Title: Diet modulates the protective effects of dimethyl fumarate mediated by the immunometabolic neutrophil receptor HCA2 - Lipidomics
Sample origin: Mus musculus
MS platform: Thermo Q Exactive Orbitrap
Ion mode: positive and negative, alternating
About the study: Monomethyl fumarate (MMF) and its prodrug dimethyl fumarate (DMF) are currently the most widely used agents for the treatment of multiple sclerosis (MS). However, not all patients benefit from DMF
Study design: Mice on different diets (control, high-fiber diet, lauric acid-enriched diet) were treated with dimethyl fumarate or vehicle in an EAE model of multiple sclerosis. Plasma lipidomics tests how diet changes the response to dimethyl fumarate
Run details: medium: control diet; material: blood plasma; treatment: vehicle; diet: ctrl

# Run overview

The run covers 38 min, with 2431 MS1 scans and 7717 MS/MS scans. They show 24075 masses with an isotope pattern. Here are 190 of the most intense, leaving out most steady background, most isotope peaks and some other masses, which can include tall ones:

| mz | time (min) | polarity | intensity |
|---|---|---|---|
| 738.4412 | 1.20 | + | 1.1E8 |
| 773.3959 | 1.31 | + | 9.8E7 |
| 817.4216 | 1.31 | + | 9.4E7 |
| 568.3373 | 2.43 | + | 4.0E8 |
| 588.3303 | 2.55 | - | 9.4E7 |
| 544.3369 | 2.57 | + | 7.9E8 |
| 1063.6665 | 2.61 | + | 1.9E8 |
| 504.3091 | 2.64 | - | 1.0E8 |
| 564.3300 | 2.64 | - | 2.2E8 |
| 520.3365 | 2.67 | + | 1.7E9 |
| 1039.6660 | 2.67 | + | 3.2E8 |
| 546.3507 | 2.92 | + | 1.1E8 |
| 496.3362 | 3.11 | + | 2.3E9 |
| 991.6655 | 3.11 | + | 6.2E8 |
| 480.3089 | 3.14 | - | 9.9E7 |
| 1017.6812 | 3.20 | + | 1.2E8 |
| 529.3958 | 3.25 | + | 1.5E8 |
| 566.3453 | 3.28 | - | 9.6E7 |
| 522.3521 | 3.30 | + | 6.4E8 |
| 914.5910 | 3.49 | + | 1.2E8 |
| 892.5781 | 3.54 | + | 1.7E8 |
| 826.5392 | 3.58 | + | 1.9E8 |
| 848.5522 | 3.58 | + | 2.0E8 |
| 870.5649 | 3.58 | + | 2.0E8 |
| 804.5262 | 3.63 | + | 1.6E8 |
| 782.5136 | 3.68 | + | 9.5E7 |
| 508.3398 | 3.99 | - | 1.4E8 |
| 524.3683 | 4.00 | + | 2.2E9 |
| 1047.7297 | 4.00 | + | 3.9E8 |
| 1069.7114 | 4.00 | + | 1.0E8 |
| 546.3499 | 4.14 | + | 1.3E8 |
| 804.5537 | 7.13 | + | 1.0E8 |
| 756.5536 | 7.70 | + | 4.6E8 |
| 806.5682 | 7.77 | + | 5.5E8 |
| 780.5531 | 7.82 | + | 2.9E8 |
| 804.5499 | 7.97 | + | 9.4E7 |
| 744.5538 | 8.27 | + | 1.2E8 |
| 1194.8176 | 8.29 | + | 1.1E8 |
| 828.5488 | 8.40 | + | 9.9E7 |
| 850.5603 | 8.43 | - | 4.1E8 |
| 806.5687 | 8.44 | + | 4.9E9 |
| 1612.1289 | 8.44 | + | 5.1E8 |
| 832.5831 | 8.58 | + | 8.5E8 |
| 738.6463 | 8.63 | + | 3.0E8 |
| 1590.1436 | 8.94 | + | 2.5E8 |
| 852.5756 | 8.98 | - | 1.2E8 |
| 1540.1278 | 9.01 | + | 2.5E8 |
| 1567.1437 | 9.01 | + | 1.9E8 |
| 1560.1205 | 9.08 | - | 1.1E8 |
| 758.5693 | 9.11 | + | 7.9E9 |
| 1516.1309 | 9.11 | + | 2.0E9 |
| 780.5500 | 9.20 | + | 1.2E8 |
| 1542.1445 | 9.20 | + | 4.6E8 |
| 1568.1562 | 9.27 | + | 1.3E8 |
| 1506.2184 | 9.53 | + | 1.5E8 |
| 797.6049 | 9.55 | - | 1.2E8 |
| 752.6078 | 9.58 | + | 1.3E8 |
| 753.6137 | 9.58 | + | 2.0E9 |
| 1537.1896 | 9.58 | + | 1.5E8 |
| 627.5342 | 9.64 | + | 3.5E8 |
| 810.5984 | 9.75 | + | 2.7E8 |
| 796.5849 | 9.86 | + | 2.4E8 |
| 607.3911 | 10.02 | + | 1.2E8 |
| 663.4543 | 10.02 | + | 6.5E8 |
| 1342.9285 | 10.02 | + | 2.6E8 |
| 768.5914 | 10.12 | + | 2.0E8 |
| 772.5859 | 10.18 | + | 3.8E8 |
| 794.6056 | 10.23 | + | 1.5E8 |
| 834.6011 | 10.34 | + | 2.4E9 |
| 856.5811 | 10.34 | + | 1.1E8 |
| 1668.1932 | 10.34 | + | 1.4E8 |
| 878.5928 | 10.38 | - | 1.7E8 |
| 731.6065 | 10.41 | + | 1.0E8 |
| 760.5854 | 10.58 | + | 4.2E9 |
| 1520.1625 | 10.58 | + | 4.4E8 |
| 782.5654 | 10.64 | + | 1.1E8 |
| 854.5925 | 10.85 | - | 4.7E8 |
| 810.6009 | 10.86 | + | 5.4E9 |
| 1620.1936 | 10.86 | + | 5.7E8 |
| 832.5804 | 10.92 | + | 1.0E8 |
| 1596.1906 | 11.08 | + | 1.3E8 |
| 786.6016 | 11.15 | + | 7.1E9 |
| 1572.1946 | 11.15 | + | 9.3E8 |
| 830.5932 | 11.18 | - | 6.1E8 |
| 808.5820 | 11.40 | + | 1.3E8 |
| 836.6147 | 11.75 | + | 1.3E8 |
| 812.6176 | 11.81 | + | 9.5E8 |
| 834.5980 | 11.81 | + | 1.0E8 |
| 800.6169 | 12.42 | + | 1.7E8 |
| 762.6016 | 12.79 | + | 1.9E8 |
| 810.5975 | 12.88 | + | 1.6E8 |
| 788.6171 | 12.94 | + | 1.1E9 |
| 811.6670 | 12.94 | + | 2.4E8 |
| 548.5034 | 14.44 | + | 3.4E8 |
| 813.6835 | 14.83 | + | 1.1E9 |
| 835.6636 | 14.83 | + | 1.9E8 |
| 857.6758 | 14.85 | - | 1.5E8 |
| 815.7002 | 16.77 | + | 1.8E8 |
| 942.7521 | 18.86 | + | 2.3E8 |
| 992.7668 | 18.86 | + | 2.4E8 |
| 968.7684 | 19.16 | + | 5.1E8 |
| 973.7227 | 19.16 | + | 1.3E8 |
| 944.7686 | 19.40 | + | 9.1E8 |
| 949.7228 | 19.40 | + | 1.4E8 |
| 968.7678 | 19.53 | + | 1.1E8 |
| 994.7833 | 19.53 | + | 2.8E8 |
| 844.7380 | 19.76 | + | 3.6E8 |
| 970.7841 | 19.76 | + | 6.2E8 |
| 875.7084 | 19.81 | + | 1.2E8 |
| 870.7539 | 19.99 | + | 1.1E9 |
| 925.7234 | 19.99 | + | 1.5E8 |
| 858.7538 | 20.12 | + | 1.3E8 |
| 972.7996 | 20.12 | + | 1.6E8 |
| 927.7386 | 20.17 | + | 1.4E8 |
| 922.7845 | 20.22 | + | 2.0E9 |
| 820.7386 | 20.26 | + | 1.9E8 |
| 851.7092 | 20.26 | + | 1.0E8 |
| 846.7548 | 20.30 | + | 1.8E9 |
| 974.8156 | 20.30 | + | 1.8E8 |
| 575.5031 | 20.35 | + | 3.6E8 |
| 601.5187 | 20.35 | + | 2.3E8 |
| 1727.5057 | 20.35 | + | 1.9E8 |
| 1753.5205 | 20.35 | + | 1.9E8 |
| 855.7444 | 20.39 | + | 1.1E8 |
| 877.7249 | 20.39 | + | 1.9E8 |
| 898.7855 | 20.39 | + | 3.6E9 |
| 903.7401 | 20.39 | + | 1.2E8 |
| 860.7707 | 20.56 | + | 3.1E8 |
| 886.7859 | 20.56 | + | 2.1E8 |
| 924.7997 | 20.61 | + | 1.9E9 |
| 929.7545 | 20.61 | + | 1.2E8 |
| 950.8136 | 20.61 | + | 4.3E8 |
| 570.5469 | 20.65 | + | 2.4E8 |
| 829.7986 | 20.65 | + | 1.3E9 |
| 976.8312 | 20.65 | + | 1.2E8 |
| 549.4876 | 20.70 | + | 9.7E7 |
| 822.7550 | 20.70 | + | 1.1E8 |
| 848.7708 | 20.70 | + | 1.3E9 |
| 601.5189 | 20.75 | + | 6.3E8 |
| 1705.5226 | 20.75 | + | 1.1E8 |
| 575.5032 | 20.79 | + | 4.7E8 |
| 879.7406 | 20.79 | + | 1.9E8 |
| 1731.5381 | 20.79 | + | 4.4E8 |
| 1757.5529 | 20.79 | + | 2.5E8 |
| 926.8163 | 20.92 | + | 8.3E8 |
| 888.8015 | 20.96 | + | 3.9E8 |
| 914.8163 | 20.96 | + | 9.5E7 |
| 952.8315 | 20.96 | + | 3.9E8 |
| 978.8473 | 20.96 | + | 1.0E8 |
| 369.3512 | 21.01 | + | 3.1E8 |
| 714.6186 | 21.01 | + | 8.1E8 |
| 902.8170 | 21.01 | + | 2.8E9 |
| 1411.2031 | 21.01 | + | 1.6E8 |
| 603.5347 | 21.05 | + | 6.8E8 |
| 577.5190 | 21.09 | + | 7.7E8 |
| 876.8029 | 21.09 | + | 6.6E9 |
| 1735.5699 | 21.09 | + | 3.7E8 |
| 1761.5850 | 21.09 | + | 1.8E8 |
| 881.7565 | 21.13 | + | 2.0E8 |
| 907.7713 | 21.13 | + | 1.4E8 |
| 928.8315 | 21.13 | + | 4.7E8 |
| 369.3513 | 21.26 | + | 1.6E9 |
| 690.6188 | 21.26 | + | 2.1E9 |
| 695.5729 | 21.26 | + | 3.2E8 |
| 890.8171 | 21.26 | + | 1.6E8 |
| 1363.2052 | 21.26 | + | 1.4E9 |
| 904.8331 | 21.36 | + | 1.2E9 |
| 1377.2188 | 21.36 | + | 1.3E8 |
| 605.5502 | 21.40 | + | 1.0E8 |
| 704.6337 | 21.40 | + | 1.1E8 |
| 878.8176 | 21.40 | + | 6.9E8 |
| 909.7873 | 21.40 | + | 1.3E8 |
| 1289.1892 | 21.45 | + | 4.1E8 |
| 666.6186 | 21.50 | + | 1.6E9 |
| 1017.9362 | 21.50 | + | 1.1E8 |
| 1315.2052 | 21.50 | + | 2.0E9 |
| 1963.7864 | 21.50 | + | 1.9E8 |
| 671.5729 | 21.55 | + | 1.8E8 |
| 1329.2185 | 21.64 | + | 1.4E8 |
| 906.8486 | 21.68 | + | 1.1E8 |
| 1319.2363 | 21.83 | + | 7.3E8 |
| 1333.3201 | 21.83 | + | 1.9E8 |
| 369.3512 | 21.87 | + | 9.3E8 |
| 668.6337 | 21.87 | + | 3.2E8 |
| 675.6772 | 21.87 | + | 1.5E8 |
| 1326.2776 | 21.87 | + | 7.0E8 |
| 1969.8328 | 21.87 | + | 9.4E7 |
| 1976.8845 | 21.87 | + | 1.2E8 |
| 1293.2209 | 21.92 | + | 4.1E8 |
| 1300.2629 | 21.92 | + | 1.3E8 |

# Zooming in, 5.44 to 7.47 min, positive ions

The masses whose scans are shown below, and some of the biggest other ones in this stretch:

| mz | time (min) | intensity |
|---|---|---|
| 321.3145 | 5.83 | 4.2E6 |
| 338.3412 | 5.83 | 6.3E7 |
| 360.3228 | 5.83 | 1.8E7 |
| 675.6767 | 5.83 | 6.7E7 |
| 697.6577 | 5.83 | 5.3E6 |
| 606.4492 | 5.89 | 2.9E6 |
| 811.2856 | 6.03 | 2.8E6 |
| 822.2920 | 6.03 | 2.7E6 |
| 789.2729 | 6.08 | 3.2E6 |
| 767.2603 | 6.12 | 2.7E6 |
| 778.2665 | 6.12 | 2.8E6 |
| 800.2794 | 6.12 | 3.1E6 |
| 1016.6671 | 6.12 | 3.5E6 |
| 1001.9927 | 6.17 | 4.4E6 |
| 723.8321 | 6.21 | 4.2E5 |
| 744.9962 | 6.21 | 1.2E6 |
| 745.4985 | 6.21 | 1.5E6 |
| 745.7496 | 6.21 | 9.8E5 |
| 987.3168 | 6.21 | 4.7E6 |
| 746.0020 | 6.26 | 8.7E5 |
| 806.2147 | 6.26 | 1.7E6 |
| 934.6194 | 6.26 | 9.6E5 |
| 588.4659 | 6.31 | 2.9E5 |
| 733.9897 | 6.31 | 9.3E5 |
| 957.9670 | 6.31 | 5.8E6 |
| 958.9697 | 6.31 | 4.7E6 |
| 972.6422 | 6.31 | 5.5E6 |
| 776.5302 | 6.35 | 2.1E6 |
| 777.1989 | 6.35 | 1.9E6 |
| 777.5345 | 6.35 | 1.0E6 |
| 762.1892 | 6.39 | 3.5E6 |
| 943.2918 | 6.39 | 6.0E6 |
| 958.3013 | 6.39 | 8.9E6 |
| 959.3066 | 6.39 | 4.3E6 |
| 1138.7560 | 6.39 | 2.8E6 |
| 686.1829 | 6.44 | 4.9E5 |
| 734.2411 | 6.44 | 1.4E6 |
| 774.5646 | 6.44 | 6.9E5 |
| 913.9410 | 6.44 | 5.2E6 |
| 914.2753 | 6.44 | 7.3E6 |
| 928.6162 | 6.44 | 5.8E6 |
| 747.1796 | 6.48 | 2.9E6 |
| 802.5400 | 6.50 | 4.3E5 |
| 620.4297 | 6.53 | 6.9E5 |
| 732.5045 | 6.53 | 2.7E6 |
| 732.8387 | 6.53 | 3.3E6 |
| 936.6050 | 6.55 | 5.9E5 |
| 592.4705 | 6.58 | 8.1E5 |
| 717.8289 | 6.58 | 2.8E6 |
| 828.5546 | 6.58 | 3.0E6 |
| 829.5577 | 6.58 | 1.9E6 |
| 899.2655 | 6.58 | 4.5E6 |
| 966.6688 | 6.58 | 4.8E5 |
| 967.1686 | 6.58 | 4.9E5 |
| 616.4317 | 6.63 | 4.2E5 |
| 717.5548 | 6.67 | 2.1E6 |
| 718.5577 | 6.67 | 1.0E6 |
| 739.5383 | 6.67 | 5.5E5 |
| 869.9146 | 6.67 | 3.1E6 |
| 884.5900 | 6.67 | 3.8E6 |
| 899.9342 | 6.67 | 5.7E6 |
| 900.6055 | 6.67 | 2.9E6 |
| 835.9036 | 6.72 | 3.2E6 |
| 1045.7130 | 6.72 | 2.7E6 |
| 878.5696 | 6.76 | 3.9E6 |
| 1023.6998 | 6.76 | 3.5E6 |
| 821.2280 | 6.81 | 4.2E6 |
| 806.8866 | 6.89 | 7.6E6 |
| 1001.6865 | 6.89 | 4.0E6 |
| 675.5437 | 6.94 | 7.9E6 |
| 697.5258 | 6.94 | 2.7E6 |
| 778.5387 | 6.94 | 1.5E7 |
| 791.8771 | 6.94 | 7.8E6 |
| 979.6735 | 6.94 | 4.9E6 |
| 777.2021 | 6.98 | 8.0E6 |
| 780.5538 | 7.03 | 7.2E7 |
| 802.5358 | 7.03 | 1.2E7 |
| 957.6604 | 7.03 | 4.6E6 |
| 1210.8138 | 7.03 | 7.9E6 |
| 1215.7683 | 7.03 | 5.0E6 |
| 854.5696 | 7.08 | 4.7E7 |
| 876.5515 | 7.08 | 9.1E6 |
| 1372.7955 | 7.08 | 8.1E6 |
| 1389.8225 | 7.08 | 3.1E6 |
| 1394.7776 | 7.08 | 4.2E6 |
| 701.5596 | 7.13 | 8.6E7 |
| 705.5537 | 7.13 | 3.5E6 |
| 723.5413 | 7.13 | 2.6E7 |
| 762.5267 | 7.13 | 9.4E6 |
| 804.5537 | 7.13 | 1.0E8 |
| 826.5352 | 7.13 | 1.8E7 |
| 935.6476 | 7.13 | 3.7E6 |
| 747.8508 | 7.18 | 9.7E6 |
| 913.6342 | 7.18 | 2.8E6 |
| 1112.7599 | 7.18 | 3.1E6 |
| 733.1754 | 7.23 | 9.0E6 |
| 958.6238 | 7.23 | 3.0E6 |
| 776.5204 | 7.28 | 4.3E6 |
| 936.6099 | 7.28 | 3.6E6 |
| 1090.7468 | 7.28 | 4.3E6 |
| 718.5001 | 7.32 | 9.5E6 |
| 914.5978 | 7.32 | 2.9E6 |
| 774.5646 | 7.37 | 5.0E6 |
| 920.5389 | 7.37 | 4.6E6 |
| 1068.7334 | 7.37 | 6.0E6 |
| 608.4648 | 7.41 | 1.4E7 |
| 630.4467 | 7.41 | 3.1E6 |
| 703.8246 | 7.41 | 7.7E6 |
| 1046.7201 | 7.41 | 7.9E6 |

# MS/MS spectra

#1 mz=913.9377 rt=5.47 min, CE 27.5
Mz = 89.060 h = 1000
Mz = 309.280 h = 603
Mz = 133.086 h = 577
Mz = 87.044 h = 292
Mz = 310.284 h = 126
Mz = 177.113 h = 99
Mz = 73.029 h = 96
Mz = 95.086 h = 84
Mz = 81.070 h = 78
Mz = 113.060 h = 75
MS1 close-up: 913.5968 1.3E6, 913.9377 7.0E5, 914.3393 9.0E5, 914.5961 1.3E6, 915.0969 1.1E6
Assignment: Fragments with one fitting formula: 95.086 C7H11+, 89.060 C4H9O2+, 87.044 C4H7O2+, 81.070 C6H9+, 73.029 C3H5O2+. Commonly read as 89.060 (polyethylene glycol unit), though other structures fit. The spectrum may be mixed.

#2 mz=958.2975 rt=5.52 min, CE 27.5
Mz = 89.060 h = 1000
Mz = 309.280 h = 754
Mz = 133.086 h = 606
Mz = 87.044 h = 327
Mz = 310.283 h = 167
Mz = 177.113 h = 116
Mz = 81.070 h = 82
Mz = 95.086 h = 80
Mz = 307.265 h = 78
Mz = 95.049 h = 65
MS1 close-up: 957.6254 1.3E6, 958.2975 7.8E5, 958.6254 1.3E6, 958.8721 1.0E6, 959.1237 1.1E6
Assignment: Fragments with one fitting formula: 95.086 C7H11+, 89.060 C4H9O2+, 87.044 C4H7O2+, 81.070 C6H9+. Commonly read as 89.060 (polyethylene glycol unit), though other structures fit. The spectrum may be mixed.

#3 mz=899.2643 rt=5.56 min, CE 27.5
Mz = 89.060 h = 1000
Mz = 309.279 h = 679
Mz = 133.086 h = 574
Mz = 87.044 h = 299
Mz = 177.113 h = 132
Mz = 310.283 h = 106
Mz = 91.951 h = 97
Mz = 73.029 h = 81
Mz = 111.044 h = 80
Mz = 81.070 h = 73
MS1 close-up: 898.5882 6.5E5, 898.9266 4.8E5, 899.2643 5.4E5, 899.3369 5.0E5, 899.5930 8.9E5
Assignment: Fragments with one fitting formula: 89.060 C4H9O2+, 87.044 C4H7O2+, 81.070 C6H9+, 73.029 C3H5O2+. Commonly read as 89.060 (polyethylene glycol unit), though other structures fit. The spectrum may be mixed.

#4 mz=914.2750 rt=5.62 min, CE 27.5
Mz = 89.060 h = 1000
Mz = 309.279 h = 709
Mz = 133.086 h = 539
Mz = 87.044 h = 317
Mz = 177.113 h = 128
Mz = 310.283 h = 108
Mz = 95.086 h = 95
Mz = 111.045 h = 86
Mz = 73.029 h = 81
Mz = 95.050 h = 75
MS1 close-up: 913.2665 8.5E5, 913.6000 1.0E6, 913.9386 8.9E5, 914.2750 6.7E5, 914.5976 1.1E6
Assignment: Fragments with one fitting formula: 95.086 C7H11+, 89.060 C4H9O2+, 87.044 C4H7O2+, 73.029 C3H5O2+. Commonly read as 89.060 (polyethylene glycol unit), though other structures fit. The spectrum may be mixed.

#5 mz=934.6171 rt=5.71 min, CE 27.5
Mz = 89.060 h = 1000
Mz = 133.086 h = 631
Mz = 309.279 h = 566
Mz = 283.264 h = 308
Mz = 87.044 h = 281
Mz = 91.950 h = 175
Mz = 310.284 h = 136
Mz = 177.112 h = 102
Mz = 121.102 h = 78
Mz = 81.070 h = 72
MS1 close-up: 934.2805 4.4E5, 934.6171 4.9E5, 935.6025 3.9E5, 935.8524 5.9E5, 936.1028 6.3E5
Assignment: Fragments with one fitting formula: 121.102 C9H13+, 89.060 C4H9O2+, 87.044 C4H7O2+, 81.070 C6H9+. Commonly read as 89.060 (polyethylene glycol unit), though other structures fit. The spectrum may be mixed.

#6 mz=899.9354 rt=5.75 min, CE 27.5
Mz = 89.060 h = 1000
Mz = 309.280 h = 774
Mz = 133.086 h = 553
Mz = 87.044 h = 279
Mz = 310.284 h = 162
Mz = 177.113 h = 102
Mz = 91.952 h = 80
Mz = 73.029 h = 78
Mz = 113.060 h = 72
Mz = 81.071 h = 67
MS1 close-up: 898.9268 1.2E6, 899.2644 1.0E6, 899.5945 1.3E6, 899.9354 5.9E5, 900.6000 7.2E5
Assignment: Fragments with one fitting formula: 89.060 C4H9O2+, 87.044 C4H7O2+, 81.071 C6H9+, 73.029 C3H5O2+. Commonly read as 89.060 (polyethylene glycol unit), though other structures fit. The spectrum may be mixed.

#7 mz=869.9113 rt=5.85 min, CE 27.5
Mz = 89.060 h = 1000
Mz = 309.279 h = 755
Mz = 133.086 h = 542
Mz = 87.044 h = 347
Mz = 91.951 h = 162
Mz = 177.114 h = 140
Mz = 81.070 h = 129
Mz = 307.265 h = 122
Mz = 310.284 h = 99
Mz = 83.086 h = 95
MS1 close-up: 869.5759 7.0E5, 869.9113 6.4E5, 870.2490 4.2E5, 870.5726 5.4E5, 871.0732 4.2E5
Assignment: Fragments with one fitting formula: 89.060 C4H9O2+, 87.044 C4H7O2+, 83.086 C6H11+, 81.070 C6H9+. Commonly read as 89.060 (polyethylene glycol unit), though other structures fit. The spectrum may be mixed.

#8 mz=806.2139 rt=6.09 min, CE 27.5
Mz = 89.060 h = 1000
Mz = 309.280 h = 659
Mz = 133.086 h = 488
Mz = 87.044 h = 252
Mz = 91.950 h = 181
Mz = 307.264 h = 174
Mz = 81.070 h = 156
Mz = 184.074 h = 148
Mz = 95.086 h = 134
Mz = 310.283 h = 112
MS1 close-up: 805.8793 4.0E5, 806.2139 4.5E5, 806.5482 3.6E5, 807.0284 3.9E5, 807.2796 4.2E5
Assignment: Fragments with one fitting formula: 95.086 C7H11+, 89.060 C4H9O2+, 87.044 C4H7O2+, 81.070 C6H9+. Commonly read as 89.060 (polyethylene glycol unit), though other structures fit. The spectrum may be mixed.

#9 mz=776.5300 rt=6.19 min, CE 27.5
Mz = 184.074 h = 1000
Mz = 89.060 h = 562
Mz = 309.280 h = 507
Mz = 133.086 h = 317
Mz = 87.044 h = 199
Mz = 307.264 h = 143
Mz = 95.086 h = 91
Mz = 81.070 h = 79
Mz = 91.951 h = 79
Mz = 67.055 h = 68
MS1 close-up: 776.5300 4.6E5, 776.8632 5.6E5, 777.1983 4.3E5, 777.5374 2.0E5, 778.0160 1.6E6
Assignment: Fragments with one fitting formula: 95.086 C7H11+, 89.060 C4H9O2+, 87.044 C4H7O2+, 81.070 C6H9+, 67.055 C5H7+. Commonly read as 89.060 (polyethylene glycol unit), though other structures fit. The spectrum may be mixed.

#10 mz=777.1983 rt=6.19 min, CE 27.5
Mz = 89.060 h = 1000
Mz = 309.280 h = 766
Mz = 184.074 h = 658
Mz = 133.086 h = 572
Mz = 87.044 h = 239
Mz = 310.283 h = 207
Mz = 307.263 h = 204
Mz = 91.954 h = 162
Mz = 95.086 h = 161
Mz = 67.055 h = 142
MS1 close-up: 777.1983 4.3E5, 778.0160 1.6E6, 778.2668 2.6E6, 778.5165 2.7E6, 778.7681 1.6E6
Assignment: Fragments with one fitting formula: 95.086 C7H11+, 89.060 C4H9O2+, 87.044 C4H7O2+, 67.055 C5H7+. Commonly read as 89.060 (polyethylene glycol unit), though other structures fit. The spectrum may be mixed.

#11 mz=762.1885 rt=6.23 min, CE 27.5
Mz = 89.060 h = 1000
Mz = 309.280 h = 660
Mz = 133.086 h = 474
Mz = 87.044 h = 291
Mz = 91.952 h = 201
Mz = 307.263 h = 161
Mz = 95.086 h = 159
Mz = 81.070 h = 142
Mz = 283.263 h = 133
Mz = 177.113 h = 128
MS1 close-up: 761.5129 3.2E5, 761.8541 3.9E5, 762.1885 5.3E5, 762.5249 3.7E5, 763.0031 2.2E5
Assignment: Fragments with one fitting formula: 95.086 C7H11+, 89.060 C4H9O2+, 87.044 C4H7O2+, 81.070 C6H9+. Commonly read as 89.060 (polyethylene glycol unit), though other structures fit. The spectrum may be mixed.

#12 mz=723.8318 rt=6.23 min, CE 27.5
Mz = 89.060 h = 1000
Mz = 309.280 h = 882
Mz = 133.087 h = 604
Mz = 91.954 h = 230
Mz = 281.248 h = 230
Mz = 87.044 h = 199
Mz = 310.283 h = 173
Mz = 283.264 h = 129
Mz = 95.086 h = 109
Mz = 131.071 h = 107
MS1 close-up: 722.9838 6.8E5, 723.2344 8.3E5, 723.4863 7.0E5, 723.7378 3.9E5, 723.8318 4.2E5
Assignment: Fragments with one fitting formula: 95.086 C7H11+, 89.060 C4H9O2+, 87.044 C4H7O2+. Commonly read as 89.060 (polyethylene glycol unit), though other structures fit. The spectrum may be mixed.

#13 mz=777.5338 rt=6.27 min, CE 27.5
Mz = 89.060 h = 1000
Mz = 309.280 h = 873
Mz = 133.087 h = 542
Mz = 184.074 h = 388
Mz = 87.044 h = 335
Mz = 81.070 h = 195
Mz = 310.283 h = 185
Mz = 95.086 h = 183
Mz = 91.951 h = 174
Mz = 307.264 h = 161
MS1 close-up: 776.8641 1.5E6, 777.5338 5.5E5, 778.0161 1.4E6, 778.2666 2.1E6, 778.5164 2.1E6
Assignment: Fragments with one fitting formula: 95.086 C7H11+, 89.060 C4H9O2+, 87.044 C4H7O2+, 81.070 C6H9+. Commonly read as 89.060 (polyethylene glycol unit), though other structures fit. The spectrum may be mixed.

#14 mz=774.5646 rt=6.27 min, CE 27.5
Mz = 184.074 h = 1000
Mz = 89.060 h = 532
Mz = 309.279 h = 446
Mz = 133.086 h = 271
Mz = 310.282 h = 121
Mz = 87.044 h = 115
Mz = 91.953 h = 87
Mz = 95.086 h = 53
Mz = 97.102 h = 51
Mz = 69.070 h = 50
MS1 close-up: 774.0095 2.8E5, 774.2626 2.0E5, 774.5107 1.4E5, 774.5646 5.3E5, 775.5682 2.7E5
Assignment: Best ion formula, uncertain: C42H81NO9P+.
Assigned peaks: 69.070 C5H9+; 87.044 C4H7O2+; 95.086 C7H11+; 97.102 C7H13+; 184.074 C5H15NO4P+; 309.279 C20H37O2+

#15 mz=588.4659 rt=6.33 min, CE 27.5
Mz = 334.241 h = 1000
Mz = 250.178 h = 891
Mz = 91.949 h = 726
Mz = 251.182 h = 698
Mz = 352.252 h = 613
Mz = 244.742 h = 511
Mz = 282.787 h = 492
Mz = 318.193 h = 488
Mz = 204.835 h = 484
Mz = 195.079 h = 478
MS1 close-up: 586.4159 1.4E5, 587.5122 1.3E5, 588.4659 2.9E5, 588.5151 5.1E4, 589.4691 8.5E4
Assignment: Composition C33H66NO5S+; not identified further. A better scan would help confirm this.

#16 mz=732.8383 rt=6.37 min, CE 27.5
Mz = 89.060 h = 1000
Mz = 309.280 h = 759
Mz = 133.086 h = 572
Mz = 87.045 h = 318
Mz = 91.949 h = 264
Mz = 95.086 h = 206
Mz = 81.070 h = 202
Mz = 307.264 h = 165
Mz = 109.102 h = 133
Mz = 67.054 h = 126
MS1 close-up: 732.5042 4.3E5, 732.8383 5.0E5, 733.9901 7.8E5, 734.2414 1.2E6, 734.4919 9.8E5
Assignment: Fragments with one fitting formula: 109.102 C8H13+, 95.086 C7H11+, 89.060 C4H9O2+, 87.045 C4H7O2+, 81.070 C6H9+, 67.054 C5H7+. Commonly read as 89.060 (polyethylene glycol unit), though other structures fit. The spectrum may be mixed.

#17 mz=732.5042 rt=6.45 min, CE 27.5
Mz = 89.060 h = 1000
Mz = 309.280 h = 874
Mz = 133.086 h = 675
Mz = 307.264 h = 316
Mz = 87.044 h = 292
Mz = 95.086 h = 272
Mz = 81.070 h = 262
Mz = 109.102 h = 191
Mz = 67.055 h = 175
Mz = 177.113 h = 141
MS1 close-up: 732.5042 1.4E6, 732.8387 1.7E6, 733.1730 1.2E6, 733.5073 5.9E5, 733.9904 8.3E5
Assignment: Formula candidates: C42H70NO9+ 0.28. Fragments with one fitting formula: 109.102 C8H13+, 95.086 C7H11+, 89.060 C4H9O2+, 87.044 C4H7O2+, 81.070 C6H9+, 67.055 C5H7+. Commonly read as 89.060 (polyethylene glycol unit), though other structures fit. The spectrum may be mixed.

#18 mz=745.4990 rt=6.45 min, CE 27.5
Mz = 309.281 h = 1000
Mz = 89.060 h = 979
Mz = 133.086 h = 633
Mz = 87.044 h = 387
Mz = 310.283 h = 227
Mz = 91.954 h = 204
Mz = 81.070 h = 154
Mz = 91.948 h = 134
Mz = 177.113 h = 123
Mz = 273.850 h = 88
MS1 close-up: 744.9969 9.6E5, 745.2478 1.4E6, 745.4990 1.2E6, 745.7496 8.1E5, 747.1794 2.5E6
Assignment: Fragments with one fitting formula: 89.060 C4H9O2+, 87.044 C4H7O2+, 81.070 C6H9+. Commonly read as 89.060 (polyethylene glycol unit), though other structures fit. The spectrum may be mixed.

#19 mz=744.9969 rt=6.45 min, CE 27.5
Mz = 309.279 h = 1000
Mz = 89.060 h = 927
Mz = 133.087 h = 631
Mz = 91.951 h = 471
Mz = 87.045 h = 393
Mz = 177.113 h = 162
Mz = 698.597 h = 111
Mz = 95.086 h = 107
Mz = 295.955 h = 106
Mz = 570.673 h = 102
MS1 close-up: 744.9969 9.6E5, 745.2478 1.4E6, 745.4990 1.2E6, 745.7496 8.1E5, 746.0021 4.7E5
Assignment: Fragments with one fitting formula: 95.086 C7H11+, 89.060 C4H9O2+, 87.045 C4H7O2+. Commonly read as 89.060 (polyethylene glycol unit), though other structures fit. The spectrum may be mixed.

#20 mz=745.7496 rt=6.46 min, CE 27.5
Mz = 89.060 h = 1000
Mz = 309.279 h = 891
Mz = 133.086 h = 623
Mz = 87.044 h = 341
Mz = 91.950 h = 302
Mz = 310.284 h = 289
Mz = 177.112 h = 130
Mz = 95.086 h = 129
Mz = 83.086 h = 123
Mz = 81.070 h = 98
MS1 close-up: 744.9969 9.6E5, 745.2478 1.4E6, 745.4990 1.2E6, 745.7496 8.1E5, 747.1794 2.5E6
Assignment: Fragments with one fitting formula: 95.086 C7H11+, 89.060 C4H9O2+, 87.044 C4H7O2+, 83.086 C6H11+, 81.070 C6H9+. Commonly read as 89.060 (polyethylene glycol unit), though other structures fit. The spectrum may be mixed.

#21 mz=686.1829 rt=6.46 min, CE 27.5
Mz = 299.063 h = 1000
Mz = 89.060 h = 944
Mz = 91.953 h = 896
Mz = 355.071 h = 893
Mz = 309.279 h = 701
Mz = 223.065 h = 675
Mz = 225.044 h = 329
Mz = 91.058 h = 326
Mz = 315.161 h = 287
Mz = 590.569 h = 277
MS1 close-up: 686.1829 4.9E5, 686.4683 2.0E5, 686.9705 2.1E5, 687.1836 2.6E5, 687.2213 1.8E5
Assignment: Likely siloxane background ion. A better scan would help confirm this.

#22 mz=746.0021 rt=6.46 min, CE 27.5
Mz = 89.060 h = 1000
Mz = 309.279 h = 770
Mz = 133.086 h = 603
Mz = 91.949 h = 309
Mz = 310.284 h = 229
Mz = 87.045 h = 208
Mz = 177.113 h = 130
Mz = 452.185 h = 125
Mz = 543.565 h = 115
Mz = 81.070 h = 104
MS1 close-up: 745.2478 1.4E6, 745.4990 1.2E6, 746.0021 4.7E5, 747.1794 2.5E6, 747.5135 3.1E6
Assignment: Fragments with one fitting formula: 89.060 C4H9O2+, 87.045 C4H7O2+, 81.070 C6H9+. Commonly read as 89.060 (polyethylene glycol unit), though other structures fit. The spectrum may be mixed.

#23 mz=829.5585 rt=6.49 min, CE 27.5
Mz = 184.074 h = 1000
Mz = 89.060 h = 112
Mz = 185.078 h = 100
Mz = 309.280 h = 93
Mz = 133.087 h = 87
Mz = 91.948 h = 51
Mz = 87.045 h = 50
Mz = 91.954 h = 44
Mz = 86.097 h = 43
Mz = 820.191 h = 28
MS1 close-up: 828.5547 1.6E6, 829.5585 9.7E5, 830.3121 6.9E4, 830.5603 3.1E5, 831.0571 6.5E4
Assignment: Likely the lipid PC 40:9 (C48H78NO8P, [M+H]+). What was isolated is the M+1 isotope of that ion.

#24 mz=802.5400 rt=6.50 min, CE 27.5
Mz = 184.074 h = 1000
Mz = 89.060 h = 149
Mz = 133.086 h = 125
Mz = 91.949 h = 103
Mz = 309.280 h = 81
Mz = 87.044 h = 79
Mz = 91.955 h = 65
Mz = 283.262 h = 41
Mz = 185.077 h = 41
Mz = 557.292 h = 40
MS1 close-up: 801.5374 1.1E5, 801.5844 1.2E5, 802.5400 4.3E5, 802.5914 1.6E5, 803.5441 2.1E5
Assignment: PC 38:8, C46H76NO8P, [M+H]+; phosphatidylcholine by its class-specific fragments. Only the total of carbons and double bonds is known.
Assigned peaks: 87.044 C4H7O2+; 184.074 C5H15NO4P+; 283.262 C18H35O2+; 309.280 C20H37O2+

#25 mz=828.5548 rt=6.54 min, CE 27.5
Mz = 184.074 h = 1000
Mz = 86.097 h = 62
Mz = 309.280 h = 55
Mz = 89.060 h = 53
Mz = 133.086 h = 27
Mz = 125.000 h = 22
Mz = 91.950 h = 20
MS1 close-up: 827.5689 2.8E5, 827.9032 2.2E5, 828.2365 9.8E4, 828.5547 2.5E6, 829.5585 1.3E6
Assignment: Lipid: PC 40:9 (C48H78NO8P, [M+H]+).
Assigned peaks: 86.097 C5H12N+; 184.074 C5H15NO4P+; 309.280 C20H37O2+

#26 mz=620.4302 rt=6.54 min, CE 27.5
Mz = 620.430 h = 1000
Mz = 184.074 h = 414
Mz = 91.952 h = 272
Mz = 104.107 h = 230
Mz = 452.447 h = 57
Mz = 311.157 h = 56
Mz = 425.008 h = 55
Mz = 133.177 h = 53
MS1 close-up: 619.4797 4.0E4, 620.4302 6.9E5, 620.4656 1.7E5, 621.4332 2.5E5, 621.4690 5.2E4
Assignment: [M+H]+ of PC 24:1, C32H62NO8P (rule-based lipid annotation).
Assigned peaks: 104.107 C5H14NO+; 184.074 C5H15NO4P+; 452.447 C29H58NO2+; 620.430 C32H63NO8P+ precursor

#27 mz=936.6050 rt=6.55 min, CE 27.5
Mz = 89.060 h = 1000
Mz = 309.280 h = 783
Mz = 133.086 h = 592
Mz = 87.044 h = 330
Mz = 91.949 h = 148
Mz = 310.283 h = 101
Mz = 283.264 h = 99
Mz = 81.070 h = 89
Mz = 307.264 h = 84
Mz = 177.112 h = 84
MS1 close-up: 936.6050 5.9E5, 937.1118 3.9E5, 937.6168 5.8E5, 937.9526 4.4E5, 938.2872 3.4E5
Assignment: Fragments with one fitting formula: 89.060 C4H9O2+, 87.044 C4H7O2+, 81.070 C6H9+. Commonly read as 89.060 (polyethylene glycol unit), though other structures fit.

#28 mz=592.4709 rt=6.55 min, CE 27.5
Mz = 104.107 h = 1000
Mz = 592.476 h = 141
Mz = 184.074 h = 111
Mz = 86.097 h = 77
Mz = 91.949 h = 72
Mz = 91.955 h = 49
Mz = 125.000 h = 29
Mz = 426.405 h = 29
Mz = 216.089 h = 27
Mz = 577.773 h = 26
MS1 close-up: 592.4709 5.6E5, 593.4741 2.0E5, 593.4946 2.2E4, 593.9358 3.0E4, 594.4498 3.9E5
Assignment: Lipid LPC O-24:1 (C32H66NO6P, [M+H]+); chains and positions are not fixed.
Assigned peaks: 86.097 C5H12N+; 104.107 C5H14NO+; 184.074 C5H15NO4P+; 592.476 C32H67NO6P+ precursor

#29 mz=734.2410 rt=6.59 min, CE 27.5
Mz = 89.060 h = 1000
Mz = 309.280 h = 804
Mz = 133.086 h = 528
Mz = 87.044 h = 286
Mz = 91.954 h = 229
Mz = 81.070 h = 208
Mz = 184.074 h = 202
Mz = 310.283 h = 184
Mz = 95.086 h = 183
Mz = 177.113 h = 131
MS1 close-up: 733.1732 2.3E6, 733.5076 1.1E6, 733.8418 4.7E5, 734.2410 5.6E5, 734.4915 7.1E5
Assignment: Formula candidates: C36H41NNaO14+ 0.10. Fragments with one fitting formula: 95.086 C7H11+, 89.060 C4H9O2+, 87.044 C4H7O2+, 81.070 C6H9+. Commonly read as 89.060 (polyethylene glycol unit), though other structures fit. The spectrum may be mixed.

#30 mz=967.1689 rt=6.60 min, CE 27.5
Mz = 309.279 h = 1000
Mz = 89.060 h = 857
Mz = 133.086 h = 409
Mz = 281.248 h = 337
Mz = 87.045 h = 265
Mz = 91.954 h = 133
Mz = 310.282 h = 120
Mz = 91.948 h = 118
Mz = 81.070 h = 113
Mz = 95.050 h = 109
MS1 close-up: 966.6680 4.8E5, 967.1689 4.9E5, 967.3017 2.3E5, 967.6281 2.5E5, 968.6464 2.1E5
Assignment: Fragments with one fitting formula: 89.060 C4H9O2+, 87.045 C4H7O2+, 81.070 C6H9+. Commonly read as 89.060 (polyethylene glycol unit), though other structures fit. The spectrum may be mixed.

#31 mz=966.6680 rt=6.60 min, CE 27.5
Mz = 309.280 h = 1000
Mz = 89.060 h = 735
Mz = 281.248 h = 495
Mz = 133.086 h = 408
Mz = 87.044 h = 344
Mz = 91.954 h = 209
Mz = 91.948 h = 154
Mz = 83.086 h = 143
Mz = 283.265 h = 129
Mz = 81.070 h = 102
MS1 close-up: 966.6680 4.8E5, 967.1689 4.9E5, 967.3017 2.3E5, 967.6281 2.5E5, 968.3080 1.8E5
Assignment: Fragments with one fitting formula: 89.060 C4H9O2+, 87.044 C4H7O2+, 83.086 C6H11+, 81.070 C6H9+. Commonly read as 89.060 (polyethylene glycol unit), though other structures fit.

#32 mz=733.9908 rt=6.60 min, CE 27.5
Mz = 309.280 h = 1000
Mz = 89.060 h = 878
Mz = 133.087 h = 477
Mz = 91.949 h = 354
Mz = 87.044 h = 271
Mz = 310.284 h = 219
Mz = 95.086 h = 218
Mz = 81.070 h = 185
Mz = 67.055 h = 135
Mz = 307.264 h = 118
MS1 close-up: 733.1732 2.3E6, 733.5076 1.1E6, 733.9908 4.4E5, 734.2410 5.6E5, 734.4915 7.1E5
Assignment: Fragments with one fitting formula: 95.086 C7H11+, 89.060 C4H9O2+, 87.044 C4H7O2+, 81.070 C6H9+, 67.055 C5H7+. Commonly read as 89.060 (polyethylene glycol unit), though other structures fit. The spectrum may be mixed.

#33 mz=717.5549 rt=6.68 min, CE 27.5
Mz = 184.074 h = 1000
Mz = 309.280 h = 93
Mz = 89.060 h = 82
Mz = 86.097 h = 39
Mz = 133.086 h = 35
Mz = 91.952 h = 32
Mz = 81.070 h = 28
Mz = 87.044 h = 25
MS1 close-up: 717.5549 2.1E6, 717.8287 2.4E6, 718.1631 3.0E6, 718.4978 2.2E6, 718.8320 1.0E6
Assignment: C39H78N2O7P+; most likely C39H77N2O7P as [M+H]+. No structure assigned. The spectrum may be mixed.
Assigned peaks: 184.074 C5H15NO4P+; 309.280 C20H37O2+

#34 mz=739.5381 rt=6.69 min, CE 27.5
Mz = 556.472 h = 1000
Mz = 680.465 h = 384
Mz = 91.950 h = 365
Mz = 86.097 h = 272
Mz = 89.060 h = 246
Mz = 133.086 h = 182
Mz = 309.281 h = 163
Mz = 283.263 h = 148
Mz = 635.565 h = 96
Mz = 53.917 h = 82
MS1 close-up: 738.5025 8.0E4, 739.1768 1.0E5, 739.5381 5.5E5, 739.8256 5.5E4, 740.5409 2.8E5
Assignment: Appears at about the same time as scan 33, and the two masses fit one molecule, C39H77N2O7P, as [M+H]+ there and [M+Na]+ here. Likely the lipid SM 34:2;O3 (C39H77N2O7P, [M+Na]+).
Assigned peaks: 86.097 C5H12N+; 283.263 C18H35O2+; 309.281 C20H37O2+; 680.465 C36H68NNaO7P+

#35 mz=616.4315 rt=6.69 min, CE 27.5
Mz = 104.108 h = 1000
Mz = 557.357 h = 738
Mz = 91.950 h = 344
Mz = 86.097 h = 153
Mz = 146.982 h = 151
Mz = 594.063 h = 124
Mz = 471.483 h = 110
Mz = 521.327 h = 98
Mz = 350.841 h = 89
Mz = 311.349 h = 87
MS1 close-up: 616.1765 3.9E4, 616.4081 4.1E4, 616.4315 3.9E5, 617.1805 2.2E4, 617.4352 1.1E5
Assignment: Best ion formula, uncertain: C31H64NNaO7P+.
Assigned peaks: 86.097 C5H12N+; 104.108 C5H14NO+; 146.982 C2H5NaO4P+; 471.483 C30H63O3+; 557.357 C28H55NaO7P+

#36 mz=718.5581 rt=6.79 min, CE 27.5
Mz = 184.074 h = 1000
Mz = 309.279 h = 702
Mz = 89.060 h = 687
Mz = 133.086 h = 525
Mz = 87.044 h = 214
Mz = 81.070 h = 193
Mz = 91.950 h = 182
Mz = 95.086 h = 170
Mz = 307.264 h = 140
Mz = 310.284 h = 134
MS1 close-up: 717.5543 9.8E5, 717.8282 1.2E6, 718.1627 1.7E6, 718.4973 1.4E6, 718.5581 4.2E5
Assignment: Likely the lipid SM 34:2;O3 (C39H77N2O7P, [M+H]+). What was isolated is the M+1 isotope of that ion. The spectrum may be mixed.

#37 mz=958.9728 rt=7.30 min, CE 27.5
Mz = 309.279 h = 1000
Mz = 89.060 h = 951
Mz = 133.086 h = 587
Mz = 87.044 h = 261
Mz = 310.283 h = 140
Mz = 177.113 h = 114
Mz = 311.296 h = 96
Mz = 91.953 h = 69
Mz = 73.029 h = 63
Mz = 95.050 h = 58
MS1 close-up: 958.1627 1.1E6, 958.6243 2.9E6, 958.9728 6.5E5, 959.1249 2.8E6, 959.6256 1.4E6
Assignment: Fragments with one fitting formula: 89.060 C4H9O2+, 87.044 C4H7O2+, 73.029 C3H5O2+. Commonly read as 89.060 (polyethylene glycol unit), though other structures fit. The spectrum may be mixed.

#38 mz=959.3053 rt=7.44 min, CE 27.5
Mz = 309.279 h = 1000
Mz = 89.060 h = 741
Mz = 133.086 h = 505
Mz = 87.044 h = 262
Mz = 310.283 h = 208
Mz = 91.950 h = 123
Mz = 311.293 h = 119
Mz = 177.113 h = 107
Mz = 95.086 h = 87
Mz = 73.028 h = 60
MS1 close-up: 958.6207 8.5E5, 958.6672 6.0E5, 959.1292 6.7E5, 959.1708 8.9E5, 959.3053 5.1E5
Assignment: Fragments with one fitting formula: 95.086 C7H11+, 89.060 C4H9O2+, 87.044 C4H7O2+, 73.028 C3H5O2+. Commonly read as 89.060 (polyethylene glycol unit), though other structures fit. The spectrum may be mixed.

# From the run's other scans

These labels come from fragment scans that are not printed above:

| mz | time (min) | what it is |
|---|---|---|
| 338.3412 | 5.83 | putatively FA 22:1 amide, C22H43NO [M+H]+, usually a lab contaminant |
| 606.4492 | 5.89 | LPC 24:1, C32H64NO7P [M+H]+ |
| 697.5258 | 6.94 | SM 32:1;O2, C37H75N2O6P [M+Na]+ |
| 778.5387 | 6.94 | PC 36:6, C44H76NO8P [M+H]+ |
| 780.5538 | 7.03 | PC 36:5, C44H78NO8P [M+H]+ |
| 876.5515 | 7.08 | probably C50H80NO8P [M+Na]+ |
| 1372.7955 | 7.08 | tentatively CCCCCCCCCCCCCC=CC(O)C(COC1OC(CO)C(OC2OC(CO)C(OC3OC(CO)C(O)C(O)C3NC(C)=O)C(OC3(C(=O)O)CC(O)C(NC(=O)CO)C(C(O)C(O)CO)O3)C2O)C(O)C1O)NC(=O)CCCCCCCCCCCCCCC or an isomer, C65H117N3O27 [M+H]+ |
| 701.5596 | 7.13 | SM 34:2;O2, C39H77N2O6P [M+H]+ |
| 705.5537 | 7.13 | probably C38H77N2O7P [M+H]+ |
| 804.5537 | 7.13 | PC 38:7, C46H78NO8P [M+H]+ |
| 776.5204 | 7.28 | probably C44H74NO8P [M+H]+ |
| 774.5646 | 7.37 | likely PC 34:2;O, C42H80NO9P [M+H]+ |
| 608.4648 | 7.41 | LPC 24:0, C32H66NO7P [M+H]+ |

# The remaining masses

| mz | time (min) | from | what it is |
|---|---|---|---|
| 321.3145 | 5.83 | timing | probably [M+H-NH3]+ of the molecule that gives 338.3412 (putatively FA 22:1 amide), usually a lab contaminant |
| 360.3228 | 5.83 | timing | probably [M+Na]+ of the molecule that gives 338.3412 (putatively FA 22:1 amide), usually a lab contaminant |
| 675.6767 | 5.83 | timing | probably [2M+H]+ of the molecule that gives 338.3412 (putatively FA 22:1 amide), usually a lab contaminant |
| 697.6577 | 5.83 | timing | probably [2M+Na]+ of the molecule that gives 338.3412 (putatively FA 22:1 amide), usually a lab contaminant |
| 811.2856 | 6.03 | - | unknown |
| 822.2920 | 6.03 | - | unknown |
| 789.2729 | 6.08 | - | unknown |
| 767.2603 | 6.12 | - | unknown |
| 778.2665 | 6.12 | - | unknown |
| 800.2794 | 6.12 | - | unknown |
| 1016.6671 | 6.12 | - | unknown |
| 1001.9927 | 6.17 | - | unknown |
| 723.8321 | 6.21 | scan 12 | unknown |
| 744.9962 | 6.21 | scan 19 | unknown |
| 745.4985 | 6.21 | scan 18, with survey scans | probably an isotope peak of 744.9962 |
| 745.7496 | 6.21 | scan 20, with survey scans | probably an isotope peak of 745.2476 |
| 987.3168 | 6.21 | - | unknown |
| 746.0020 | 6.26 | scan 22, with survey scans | probably an isotope peak of 744.9962 |
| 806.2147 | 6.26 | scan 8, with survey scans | probably an isotope peak of 805.8798 |
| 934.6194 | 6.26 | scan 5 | unknown |
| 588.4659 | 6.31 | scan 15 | probably C33H66NO5S+ |
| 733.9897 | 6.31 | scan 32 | unknown |
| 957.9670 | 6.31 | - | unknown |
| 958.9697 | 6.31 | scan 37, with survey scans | probably an isotope peak of 957.9670 |
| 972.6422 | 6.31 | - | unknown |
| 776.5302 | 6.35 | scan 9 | unknown |
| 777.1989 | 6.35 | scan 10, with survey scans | probably an isotope peak of 776.5302 |
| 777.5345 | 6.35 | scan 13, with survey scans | probably an isotope peak of 776.5302 |
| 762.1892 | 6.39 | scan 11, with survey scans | probably an isotope peak of 761.8548 |
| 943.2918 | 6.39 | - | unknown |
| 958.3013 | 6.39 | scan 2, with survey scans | probably an isotope peak of 957.9670 |
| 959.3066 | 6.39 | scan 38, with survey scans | probably an isotope peak of 957.9670 |
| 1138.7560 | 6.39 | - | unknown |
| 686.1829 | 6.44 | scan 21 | probably a siloxane background ion |
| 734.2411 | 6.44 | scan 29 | unknown |
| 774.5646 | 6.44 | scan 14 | tentatively C42H81NO9P+ |
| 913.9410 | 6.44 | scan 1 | unknown |
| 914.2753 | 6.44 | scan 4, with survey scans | probably an isotope peak of 913.9410 |
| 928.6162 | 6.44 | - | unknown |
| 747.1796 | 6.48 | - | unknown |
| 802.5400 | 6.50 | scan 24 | PC 38:8, C46H76NO8P [M+H]+ |
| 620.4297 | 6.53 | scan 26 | PC 24:1, C32H62NO8P [M+H]+ |
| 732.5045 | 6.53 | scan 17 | unknown |
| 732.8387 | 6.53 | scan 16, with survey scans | probably an isotope peak of 732.5045 |
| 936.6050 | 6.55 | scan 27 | unknown |
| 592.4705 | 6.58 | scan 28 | LPC O-24:1, C32H66NO6P [M+H]+ |
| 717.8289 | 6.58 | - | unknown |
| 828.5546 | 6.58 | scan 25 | PC 40:9, C48H78NO8P [M+H]+ |
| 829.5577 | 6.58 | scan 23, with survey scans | probably an isotope peak of 828.5546 |
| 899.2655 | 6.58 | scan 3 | unknown |
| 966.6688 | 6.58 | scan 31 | unknown |
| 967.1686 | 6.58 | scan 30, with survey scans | probably an isotope peak of 966.6688 |
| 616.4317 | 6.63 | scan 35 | tentatively C31H64NNaO7P+ |
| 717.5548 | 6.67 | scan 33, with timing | probably [M+H]+ of the molecule that gives 739.5383 (likely SM 34:2;O3) |
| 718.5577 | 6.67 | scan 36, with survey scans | probably an isotope peak of 717.5548 |
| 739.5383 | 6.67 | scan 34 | likely SM 34:2;O3, C39H77N2O7P [M+Na]+ |
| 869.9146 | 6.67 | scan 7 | unknown |
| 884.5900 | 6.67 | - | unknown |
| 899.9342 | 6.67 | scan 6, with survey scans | probably an isotope peak of 899.2655 |
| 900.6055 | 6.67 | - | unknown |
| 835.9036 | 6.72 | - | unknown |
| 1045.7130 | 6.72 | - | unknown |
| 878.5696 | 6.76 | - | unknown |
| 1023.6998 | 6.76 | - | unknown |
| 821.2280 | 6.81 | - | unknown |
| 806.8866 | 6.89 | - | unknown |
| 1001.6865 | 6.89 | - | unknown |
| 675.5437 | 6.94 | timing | probably [M+H]+ of the molecule that gives 697.5258 (SM 32:1;O2) |
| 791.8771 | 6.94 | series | likely an ethoxylated polymer, in a series 44.026 Da apart in neutral mass |
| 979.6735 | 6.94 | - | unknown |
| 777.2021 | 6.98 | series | likely an ethoxylated polymer, in a series 44.026 Da apart in neutral mass |
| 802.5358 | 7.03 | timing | probably [M+Na]+ of the molecule that gives 780.5538 (PC 36:5) |
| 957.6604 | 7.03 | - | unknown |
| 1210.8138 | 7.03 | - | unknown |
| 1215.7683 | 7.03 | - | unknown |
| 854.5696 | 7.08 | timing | probably [M+H]+ of the molecule that gives 876.5515 (C50H80NO8P) |
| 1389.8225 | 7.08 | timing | probably [M+NH4]+ of the molecule that gives 1372.7955 (C65H117N3O27) |
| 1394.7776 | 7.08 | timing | probably [M+Na]+ of the molecule that gives 1372.7955 (C65H117N3O27) |
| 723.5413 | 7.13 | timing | probably [M+Na]+ of the molecule that gives 701.5596 (SM 34:2;O2) |
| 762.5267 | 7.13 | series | likely an ethoxylated polymer, in a series 44.026 Da apart in neutral mass |
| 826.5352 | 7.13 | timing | probably [M+Na]+ of the molecule that gives 804.5537 (PC 38:7) |
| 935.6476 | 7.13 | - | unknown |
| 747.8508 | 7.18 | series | likely an ethoxylated polymer, in a series 44.026 Da apart in neutral mass |
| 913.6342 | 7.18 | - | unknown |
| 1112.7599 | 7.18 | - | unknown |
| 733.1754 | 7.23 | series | likely an ethoxylated polymer, in a series 44.026 Da apart in neutral mass |
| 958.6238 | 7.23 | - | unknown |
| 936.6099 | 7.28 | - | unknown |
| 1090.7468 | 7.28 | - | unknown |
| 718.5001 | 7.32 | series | likely an ethoxylated polymer, in a series 44.026 Da apart in neutral mass |
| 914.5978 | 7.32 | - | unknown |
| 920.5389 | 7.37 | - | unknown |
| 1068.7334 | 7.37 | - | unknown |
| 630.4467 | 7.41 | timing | probably [M+Na]+ of the molecule that gives 608.4648 (LPC 24:0) |
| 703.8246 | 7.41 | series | likely an ethoxylated polymer, in a series 44.026 Da apart in neutral mass |
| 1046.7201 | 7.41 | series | likely an ethoxylated polymer, in a series 44.026 Da apart in neutral mass |

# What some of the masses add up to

- At 5.83 min, 5 masses probably come from one molecule, putatively FA 22:1 amide (C22H43NO), usually a lab contaminant: 338.3412 [M+H]+, 360.3228 [M+Na]+, 675.6767 [2M+H]+, 697.6577 [2M+Na]+ and 321.3145 [M+H-NH3]+.
- At 6.67 min, 2 masses probably come from one molecule, likely SM 34:2;O3 (C39H77N2O7P): 739.5383 [M+Na]+ and 717.5548 [M+H]+.
- At 6.94 min, 2 masses probably come from one molecule, SM 32:1;O2 (C37H75N2O6P): 697.5258 [M+Na]+ and 675.5437 [M+H]+.
- At 7.03 min, 2 masses probably come from one molecule, PC 36:5 (C44H78NO8P): 780.5538 [M+H]+ and 802.5358 [M+Na]+.
- At 7.08 min, 3 masses probably come from one molecule, tentatively CCCCCCCCCCCCCC=CC(O)C(COC1OC(CO)C(OC2OC(CO)C(OC3OC(CO)C(O)C(O)C3NC(C)=O)C(OC3(C(=O)O)CC(O)C(NC(=O)CO)C(C(O)C(O)CO)O3)C2O)C(O)C1O)NC(=O)CCCCCCCCCCCCCCC or an isomer (C65H117N3O27): 1372.7955 [M+H]+, 1394.7776 [M+Na]+ and 1389.8225 [M+NH4]+.
- At 7.08 min, 2 masses probably come from one molecule, C50H80NO8P: 876.5515 [M+Na]+ and 854.5696 [M+H]+.
- At 7.13 min, 2 masses probably come from one molecule, PC 38:7 (C46H78NO8P): 804.5537 [M+H]+ and 826.5352 [M+Na]+.
- At 7.13 min, 2 masses probably come from one molecule, SM 34:2;O2 (C39H77N2O6P): 701.5596 [M+H]+ and 723.5413 [M+Na]+.
- At 7.41 min, 2 masses probably come from one molecule, LPC 24:0 (C32H66NO7P): 608.4648 [M+H]+ and 630.4467 [M+Na]+.